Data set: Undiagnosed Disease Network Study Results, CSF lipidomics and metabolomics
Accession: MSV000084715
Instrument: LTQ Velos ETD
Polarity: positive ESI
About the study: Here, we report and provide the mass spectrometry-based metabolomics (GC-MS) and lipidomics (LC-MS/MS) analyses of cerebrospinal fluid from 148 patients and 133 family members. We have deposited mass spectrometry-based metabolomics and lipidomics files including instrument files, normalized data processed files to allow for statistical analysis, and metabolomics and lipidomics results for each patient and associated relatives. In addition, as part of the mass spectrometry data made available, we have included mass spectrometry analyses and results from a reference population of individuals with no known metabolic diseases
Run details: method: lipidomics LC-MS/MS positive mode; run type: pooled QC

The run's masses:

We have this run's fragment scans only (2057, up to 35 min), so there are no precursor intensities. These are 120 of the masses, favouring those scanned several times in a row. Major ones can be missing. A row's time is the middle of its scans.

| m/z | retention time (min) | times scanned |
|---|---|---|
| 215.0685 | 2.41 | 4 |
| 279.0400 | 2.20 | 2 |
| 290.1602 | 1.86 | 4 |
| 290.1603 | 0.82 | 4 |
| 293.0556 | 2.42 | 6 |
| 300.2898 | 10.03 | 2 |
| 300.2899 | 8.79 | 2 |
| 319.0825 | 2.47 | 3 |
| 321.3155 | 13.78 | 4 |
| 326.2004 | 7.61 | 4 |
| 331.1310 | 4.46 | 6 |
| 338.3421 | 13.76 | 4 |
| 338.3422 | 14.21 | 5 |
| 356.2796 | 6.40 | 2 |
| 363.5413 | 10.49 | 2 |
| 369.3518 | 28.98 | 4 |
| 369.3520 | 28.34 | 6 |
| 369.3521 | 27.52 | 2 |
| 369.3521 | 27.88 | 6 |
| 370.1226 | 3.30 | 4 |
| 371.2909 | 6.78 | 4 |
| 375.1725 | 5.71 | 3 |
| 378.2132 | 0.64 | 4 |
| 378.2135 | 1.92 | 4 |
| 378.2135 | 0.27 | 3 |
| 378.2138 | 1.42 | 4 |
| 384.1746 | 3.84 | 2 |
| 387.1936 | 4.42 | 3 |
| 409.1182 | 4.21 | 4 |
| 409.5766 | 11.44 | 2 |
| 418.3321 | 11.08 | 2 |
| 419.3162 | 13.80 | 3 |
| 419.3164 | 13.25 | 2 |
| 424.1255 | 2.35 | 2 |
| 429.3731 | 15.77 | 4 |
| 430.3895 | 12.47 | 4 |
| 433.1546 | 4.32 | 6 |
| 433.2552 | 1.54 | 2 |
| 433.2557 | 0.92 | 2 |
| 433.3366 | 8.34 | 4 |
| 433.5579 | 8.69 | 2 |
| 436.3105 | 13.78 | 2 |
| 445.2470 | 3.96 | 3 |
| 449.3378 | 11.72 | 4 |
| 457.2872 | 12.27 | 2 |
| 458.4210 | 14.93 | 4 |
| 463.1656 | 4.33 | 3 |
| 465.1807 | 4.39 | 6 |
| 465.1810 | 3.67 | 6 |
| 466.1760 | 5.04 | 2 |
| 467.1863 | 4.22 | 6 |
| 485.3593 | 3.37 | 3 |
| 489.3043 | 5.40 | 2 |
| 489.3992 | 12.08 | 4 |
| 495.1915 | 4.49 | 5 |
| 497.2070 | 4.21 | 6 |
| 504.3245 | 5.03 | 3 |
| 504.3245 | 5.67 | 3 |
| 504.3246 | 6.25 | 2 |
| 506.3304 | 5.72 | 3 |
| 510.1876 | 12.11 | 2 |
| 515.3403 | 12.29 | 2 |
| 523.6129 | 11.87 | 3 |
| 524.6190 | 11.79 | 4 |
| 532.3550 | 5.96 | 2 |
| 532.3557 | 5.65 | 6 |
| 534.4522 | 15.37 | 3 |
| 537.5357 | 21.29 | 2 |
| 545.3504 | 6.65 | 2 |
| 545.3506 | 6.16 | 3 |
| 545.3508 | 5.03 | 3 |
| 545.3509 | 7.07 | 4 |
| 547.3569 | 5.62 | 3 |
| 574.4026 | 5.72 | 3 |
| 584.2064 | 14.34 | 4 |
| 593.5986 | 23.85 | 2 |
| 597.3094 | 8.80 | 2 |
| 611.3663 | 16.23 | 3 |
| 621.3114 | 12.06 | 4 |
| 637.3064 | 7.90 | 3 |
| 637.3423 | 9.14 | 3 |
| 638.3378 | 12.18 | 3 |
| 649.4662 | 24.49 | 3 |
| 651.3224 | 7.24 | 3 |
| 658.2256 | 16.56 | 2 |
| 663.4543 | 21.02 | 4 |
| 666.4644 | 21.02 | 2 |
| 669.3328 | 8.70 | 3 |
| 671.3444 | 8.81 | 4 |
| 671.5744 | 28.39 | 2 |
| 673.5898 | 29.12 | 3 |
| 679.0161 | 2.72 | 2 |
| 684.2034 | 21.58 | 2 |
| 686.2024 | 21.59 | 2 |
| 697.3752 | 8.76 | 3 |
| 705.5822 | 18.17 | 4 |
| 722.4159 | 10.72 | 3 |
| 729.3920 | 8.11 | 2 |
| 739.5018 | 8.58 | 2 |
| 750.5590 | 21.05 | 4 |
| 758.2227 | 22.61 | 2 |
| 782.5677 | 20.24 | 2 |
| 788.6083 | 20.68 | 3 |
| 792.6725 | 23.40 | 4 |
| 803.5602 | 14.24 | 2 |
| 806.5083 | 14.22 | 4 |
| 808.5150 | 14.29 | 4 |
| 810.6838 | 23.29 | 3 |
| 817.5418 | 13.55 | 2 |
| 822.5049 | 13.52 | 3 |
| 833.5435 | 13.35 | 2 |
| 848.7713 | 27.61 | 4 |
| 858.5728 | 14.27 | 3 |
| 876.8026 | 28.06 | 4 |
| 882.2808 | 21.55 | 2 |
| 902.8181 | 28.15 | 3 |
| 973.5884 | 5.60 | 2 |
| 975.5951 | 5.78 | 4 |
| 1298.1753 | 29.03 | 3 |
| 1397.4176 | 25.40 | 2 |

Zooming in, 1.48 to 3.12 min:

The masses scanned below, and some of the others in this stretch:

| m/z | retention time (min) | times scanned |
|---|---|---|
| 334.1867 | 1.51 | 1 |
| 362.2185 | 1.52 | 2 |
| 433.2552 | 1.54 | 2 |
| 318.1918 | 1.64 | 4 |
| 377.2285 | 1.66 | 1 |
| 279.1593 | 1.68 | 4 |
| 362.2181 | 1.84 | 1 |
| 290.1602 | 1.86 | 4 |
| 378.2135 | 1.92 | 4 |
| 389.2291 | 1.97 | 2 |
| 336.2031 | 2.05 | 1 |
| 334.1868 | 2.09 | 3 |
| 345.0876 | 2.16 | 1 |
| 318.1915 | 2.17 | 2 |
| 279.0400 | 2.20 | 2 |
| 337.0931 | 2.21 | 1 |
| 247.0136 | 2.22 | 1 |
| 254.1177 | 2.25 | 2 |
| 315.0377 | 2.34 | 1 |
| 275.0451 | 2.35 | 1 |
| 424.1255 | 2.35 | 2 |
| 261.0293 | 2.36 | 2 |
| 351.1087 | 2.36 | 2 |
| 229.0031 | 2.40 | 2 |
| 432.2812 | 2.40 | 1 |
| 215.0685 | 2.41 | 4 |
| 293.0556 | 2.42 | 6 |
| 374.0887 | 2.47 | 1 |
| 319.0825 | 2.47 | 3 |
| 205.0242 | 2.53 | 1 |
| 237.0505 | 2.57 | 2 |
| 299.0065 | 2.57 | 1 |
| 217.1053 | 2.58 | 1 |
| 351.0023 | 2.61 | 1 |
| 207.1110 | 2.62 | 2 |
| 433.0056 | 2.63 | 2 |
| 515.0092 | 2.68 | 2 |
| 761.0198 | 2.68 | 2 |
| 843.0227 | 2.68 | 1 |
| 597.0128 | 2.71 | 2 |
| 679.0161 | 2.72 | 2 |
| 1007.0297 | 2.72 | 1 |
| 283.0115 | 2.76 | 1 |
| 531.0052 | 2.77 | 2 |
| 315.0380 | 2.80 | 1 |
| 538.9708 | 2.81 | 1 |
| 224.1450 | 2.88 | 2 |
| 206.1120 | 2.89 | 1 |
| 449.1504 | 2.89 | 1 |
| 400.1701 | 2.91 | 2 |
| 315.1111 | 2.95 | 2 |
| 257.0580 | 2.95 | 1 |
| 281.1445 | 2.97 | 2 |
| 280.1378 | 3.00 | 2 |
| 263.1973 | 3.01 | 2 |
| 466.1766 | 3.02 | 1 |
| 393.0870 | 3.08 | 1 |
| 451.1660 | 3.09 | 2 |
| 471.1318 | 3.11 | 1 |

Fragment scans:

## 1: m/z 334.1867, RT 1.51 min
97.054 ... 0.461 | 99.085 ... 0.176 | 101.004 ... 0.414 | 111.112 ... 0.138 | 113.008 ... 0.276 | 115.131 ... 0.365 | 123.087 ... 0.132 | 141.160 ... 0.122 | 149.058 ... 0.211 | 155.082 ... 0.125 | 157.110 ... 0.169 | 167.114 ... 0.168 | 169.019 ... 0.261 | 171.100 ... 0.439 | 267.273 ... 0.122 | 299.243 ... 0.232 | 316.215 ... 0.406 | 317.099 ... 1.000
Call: Best ion formula, uncertain: C15H28NO7+. This scan alone may not settle the call. Much of the strong signal is not assigned to this ion.

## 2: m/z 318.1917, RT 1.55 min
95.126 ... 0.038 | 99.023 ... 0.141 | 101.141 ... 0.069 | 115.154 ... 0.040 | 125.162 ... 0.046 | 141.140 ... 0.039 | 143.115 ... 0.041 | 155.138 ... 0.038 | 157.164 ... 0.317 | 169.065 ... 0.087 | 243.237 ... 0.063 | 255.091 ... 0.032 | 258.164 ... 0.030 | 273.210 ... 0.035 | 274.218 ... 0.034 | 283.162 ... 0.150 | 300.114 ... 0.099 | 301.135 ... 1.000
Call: Composition C15H28NO6+; not identified further. This scan alone may not settle the call. Much of the strong signal is not assigned to this ion.

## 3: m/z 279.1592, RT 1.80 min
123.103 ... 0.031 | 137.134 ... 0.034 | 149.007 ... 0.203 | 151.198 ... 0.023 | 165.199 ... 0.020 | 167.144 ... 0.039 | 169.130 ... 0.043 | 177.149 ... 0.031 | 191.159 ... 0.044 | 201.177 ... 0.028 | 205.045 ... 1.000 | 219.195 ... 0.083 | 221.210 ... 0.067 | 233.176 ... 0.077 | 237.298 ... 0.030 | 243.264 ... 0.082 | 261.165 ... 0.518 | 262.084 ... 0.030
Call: Composition C16H23O4+; not identified further. This scan alone may not settle the call. Much of the strong signal is not assigned to this ion.

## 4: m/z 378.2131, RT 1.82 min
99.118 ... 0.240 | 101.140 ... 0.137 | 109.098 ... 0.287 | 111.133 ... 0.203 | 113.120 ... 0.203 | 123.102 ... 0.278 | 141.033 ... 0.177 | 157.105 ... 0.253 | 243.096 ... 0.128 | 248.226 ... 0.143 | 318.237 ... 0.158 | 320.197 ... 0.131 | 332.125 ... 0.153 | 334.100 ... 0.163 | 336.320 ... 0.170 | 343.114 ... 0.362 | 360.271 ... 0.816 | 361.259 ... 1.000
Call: Best ion formula, uncertain: C17H32NO8+. This scan alone may not settle the call. Much of the strong signal is not assigned to this ion.

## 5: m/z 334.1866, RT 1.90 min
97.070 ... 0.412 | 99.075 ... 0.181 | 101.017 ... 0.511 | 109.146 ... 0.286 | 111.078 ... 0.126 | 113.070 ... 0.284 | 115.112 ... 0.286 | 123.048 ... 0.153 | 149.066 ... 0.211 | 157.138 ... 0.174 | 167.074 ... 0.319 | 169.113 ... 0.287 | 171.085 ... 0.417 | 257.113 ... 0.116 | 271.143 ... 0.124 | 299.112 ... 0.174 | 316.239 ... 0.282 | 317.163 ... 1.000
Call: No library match. No formula scored well. Small ions: 115.112 C7H15O+.

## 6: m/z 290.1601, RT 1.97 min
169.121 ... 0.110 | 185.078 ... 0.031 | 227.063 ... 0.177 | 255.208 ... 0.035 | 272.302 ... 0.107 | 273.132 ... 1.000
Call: Composition C13H24NO6+; not identified further. This scan alone may not settle the call.

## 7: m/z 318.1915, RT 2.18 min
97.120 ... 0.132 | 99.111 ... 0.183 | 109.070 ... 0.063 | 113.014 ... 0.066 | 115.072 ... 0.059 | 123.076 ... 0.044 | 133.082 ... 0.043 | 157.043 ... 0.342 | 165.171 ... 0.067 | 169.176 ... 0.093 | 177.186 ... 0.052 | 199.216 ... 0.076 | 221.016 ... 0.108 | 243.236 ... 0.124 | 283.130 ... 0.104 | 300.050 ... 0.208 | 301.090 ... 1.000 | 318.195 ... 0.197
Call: Composition C15H28NO6+; not identified further. This scan alone may not settle the call. Much of the strong signal is not assigned to this ion.

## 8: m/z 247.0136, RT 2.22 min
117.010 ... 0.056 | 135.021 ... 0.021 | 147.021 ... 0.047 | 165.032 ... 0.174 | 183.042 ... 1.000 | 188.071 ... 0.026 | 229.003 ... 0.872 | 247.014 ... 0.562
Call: Ion C5H13O7P2+, likely [M+H]+ of C5H12O7P2; structure open. (p = 0.88).
Fragment ions:
147.021 = C5H8O3P+
165.032 = C5H10O4P+
229.003 = C5H11O6P2+
247.014 = C5H13O7P2+ precursor

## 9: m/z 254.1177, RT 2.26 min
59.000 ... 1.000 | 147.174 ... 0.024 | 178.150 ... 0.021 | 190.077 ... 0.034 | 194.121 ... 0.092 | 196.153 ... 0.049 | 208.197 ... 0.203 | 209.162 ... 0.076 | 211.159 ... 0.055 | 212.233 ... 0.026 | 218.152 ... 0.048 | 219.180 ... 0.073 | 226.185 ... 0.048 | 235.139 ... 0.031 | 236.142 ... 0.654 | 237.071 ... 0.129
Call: Best ion formula, uncertain: C16H16NO2+. (p = 0.68)

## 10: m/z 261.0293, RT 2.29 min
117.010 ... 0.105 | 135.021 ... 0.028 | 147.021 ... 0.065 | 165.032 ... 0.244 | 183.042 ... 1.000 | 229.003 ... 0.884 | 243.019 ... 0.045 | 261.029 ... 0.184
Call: Likely metal adduct ion. (p = 0.72)

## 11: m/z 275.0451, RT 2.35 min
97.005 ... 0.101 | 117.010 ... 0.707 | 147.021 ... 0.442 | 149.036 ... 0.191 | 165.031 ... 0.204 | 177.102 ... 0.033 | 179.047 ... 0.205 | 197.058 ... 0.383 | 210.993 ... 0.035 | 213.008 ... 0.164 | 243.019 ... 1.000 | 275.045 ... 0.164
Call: Likely calcium adduct ion: CaC10H14NO4Na+. (p = 0.61)

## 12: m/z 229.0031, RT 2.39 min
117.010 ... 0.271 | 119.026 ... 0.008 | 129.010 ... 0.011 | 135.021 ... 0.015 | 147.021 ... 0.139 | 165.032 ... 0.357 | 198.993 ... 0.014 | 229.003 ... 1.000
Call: Best ion formula, uncertain: C5H11O6P2+. (p = 0.58).
Ranked candidates for C5H10O6P2 [M+H]+:
OP1OCC2(CO1)COP(O)OC2 (0.36)
OP(O)OCC12COP(OC1)OC2 (0.09)
O=P(O)(O)CC12COP(OC1)OC2 (0.03)
other (0.52)
Fragment ions:
135.021 = C4H8O3P+
147.021 = C5H8O3P+
229.003 = C5H11O6P2+ precursor

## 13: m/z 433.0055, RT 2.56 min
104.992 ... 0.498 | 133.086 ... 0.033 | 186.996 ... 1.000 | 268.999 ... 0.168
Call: Likely salt cluster ion: C10H15O10Na6+. (p = 0.87)

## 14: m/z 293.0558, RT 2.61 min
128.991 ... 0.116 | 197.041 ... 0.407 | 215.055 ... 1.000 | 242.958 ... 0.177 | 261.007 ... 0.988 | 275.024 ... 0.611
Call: Best ion formula, uncertain: C7H19O8P2+. This ion alone may not settle the call. Much of the strong signal is not assigned to this ion.

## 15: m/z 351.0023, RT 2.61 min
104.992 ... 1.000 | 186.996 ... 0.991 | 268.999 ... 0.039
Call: Likely salt cluster ion: C8H12O8Na5+. (p = 0.97)

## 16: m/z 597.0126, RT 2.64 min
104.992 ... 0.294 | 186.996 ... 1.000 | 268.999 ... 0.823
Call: Likely salt cluster ion: C14H21O14Na8+. (p = 0.94)

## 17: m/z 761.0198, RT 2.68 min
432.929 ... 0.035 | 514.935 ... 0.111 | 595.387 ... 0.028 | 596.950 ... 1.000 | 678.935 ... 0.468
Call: Likely salt cluster ion: C18H27O18Na10+. This scan alone may not settle the call. (p = 0.84)

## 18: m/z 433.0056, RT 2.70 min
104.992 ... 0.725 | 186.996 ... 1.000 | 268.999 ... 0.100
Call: Likely salt cluster ion: C10H15O10Na6+. (p = 0.87)

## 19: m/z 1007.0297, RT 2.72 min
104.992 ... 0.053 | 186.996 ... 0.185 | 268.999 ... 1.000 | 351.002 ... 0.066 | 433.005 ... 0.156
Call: Likely salt cluster ion: C24H36O24Na13+. (p = 0.54)

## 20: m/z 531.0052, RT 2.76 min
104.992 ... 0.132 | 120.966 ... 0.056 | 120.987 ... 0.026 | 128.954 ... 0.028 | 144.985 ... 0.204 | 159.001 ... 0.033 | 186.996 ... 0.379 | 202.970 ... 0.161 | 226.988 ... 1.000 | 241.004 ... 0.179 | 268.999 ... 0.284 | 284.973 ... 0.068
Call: Likely inorganic or metal-containing ion. This scan alone may not settle the call. (p = 0.76)

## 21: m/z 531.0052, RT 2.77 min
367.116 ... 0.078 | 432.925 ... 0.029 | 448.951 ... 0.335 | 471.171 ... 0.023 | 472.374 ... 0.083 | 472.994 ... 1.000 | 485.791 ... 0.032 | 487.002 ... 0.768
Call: Likely inorganic or metal-containing ion. This scan alone may not settle the call. (p = 0.78)

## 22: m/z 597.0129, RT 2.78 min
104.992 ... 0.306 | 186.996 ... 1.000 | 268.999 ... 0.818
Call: Likely salt cluster ion: C14H21O14Na8+. (p = 0.94)

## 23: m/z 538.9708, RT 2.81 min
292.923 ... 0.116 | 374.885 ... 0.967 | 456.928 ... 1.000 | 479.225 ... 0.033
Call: Likely inorganic or metal-containing ion. This scan alone may not settle the call. (p = 0.78)

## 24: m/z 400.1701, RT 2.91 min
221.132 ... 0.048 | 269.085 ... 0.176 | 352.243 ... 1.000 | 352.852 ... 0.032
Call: Best ion formula, uncertain: C21H26N3O3S+.

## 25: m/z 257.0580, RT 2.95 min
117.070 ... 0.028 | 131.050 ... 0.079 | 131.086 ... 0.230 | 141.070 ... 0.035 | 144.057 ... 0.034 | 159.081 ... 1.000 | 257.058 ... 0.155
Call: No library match. Candidate ion formulas, none certain: C11H14O5P+, score 0.52; C12H14ClO4+, score 0.38; C13H14KO3+, score 0.10. The first would be C11H13O5P as [M+H]+. Assuming C11H14O5P+: fragments: 159.081 C11H11O+, 131.086 C10H11+, 131.050 C9H7O+. Neutral losses: H3PO4 to 159.081.

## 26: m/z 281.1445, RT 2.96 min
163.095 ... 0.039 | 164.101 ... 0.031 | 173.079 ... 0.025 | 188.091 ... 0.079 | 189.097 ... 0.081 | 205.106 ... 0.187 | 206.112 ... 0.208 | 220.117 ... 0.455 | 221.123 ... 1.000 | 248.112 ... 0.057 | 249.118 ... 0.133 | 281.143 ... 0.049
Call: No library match. No formula scored well. Neutral losses: CH4O to 249.118, C2H4O2 to 221.123, C2H5NO2 to 206.112.

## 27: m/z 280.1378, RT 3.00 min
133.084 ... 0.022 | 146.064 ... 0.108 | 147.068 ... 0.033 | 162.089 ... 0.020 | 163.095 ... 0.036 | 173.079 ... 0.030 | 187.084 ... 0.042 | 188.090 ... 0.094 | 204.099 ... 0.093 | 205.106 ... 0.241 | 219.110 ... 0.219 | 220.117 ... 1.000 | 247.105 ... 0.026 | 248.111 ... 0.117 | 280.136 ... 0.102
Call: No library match. Candidate ion formulas, none certain: C15H22NO2S+, score 0.10. Neutral losses: CH4O to 248.111, C2H4O2 to 220.117, C2H5NO2 to 205.106.

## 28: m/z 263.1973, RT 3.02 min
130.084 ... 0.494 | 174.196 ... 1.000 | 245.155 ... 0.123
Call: Composition C12H27N2O4+; not identified further. This scan alone may not settle the call.

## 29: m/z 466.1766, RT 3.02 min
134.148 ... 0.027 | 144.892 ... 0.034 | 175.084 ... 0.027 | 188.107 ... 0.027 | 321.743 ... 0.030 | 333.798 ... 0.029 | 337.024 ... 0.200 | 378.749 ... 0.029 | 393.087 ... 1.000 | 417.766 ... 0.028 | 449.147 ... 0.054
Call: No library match. Candidate ion formulas, none certain: C28H24N3O4+, score 0.84. The first would be C28H23N3O4 as [M+H]+.

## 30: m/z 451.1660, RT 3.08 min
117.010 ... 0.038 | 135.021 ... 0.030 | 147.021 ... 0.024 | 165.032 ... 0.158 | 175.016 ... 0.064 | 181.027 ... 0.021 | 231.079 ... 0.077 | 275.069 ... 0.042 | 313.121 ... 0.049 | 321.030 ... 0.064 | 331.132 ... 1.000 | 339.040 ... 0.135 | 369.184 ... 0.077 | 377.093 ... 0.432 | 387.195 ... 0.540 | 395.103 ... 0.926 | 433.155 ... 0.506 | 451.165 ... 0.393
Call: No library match. Candidate ion formulas, none certain: C19H33O8P2+, score 0.36. Neutral losses: H2O to 433.155, C4H8 to 395.103.

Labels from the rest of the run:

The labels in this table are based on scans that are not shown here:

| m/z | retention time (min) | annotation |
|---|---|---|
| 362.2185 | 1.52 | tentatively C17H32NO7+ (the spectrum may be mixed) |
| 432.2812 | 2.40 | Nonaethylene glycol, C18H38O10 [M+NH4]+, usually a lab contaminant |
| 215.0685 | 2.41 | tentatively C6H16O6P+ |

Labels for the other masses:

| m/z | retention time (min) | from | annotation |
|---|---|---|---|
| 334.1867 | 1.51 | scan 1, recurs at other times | tentatively C15H28NO7+ (the spectrum may be mixed) (perhaps background, or a peak's tail) |
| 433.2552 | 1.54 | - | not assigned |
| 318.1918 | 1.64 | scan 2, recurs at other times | probably C15H28NO6+ (the spectrum may be mixed) (perhaps background, or a peak's tail) |
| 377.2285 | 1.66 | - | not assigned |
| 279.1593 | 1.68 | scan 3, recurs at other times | probably C16H23O4+ (the spectrum may be mixed) (perhaps background, or a peak's tail) |
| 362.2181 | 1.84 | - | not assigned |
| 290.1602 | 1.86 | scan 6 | probably C13H24NO6+ |
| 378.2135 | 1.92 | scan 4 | tentatively C17H32NO8+ (the spectrum may be mixed) |
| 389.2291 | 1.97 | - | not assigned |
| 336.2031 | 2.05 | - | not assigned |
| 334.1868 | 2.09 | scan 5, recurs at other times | not assigned (perhaps background, or a peak's tail) |
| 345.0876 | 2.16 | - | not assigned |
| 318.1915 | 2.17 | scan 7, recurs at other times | probably C15H28NO6+ (the spectrum may be mixed) (perhaps background, or a peak's tail) |
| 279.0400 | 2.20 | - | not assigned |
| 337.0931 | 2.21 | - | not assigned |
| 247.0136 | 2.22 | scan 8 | probably C5H12O7P2 [M+H]+ |
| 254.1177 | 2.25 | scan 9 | tentatively C16H16NO2+ |
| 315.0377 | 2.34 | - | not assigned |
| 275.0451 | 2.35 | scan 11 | probably a calcium adduct ion |
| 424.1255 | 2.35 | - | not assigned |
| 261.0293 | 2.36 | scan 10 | probably a metal adduct ion |
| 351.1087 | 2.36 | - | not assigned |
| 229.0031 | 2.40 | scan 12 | tentatively C5H11O6P2+ |
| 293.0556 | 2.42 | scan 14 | tentatively C7H19O8P2+ (the spectrum may be mixed) |
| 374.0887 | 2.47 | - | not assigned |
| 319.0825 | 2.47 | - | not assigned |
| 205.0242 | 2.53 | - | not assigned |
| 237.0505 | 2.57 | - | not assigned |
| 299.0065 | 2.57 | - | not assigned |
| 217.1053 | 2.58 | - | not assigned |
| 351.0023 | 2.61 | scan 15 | probably a salt cluster ion |
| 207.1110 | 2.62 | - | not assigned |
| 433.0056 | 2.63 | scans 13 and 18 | probably a salt cluster ion |
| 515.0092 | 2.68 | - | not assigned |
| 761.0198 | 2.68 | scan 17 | probably a salt cluster ion |
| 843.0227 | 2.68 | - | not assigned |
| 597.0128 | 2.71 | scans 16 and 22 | probably a salt cluster ion |
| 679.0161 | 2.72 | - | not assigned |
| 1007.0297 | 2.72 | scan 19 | probably a salt cluster ion |
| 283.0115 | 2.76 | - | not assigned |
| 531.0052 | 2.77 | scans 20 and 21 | probably an inorganic or metal-containing ion |
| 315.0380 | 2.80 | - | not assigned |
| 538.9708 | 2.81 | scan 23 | probably an inorganic or metal-containing ion |
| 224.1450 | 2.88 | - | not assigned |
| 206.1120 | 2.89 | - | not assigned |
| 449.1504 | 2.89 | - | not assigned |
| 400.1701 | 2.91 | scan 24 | tentatively C21H26N3O3S+ |
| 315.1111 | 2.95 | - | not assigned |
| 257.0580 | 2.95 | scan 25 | not assigned |
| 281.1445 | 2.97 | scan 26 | not assigned |
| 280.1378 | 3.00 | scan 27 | not assigned |
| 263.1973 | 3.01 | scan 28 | probably C12H27N2O4+ |
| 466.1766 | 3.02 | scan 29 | not assigned |
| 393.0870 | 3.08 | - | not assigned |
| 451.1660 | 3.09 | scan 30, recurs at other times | not assigned (perhaps background, or a peak's tail) |
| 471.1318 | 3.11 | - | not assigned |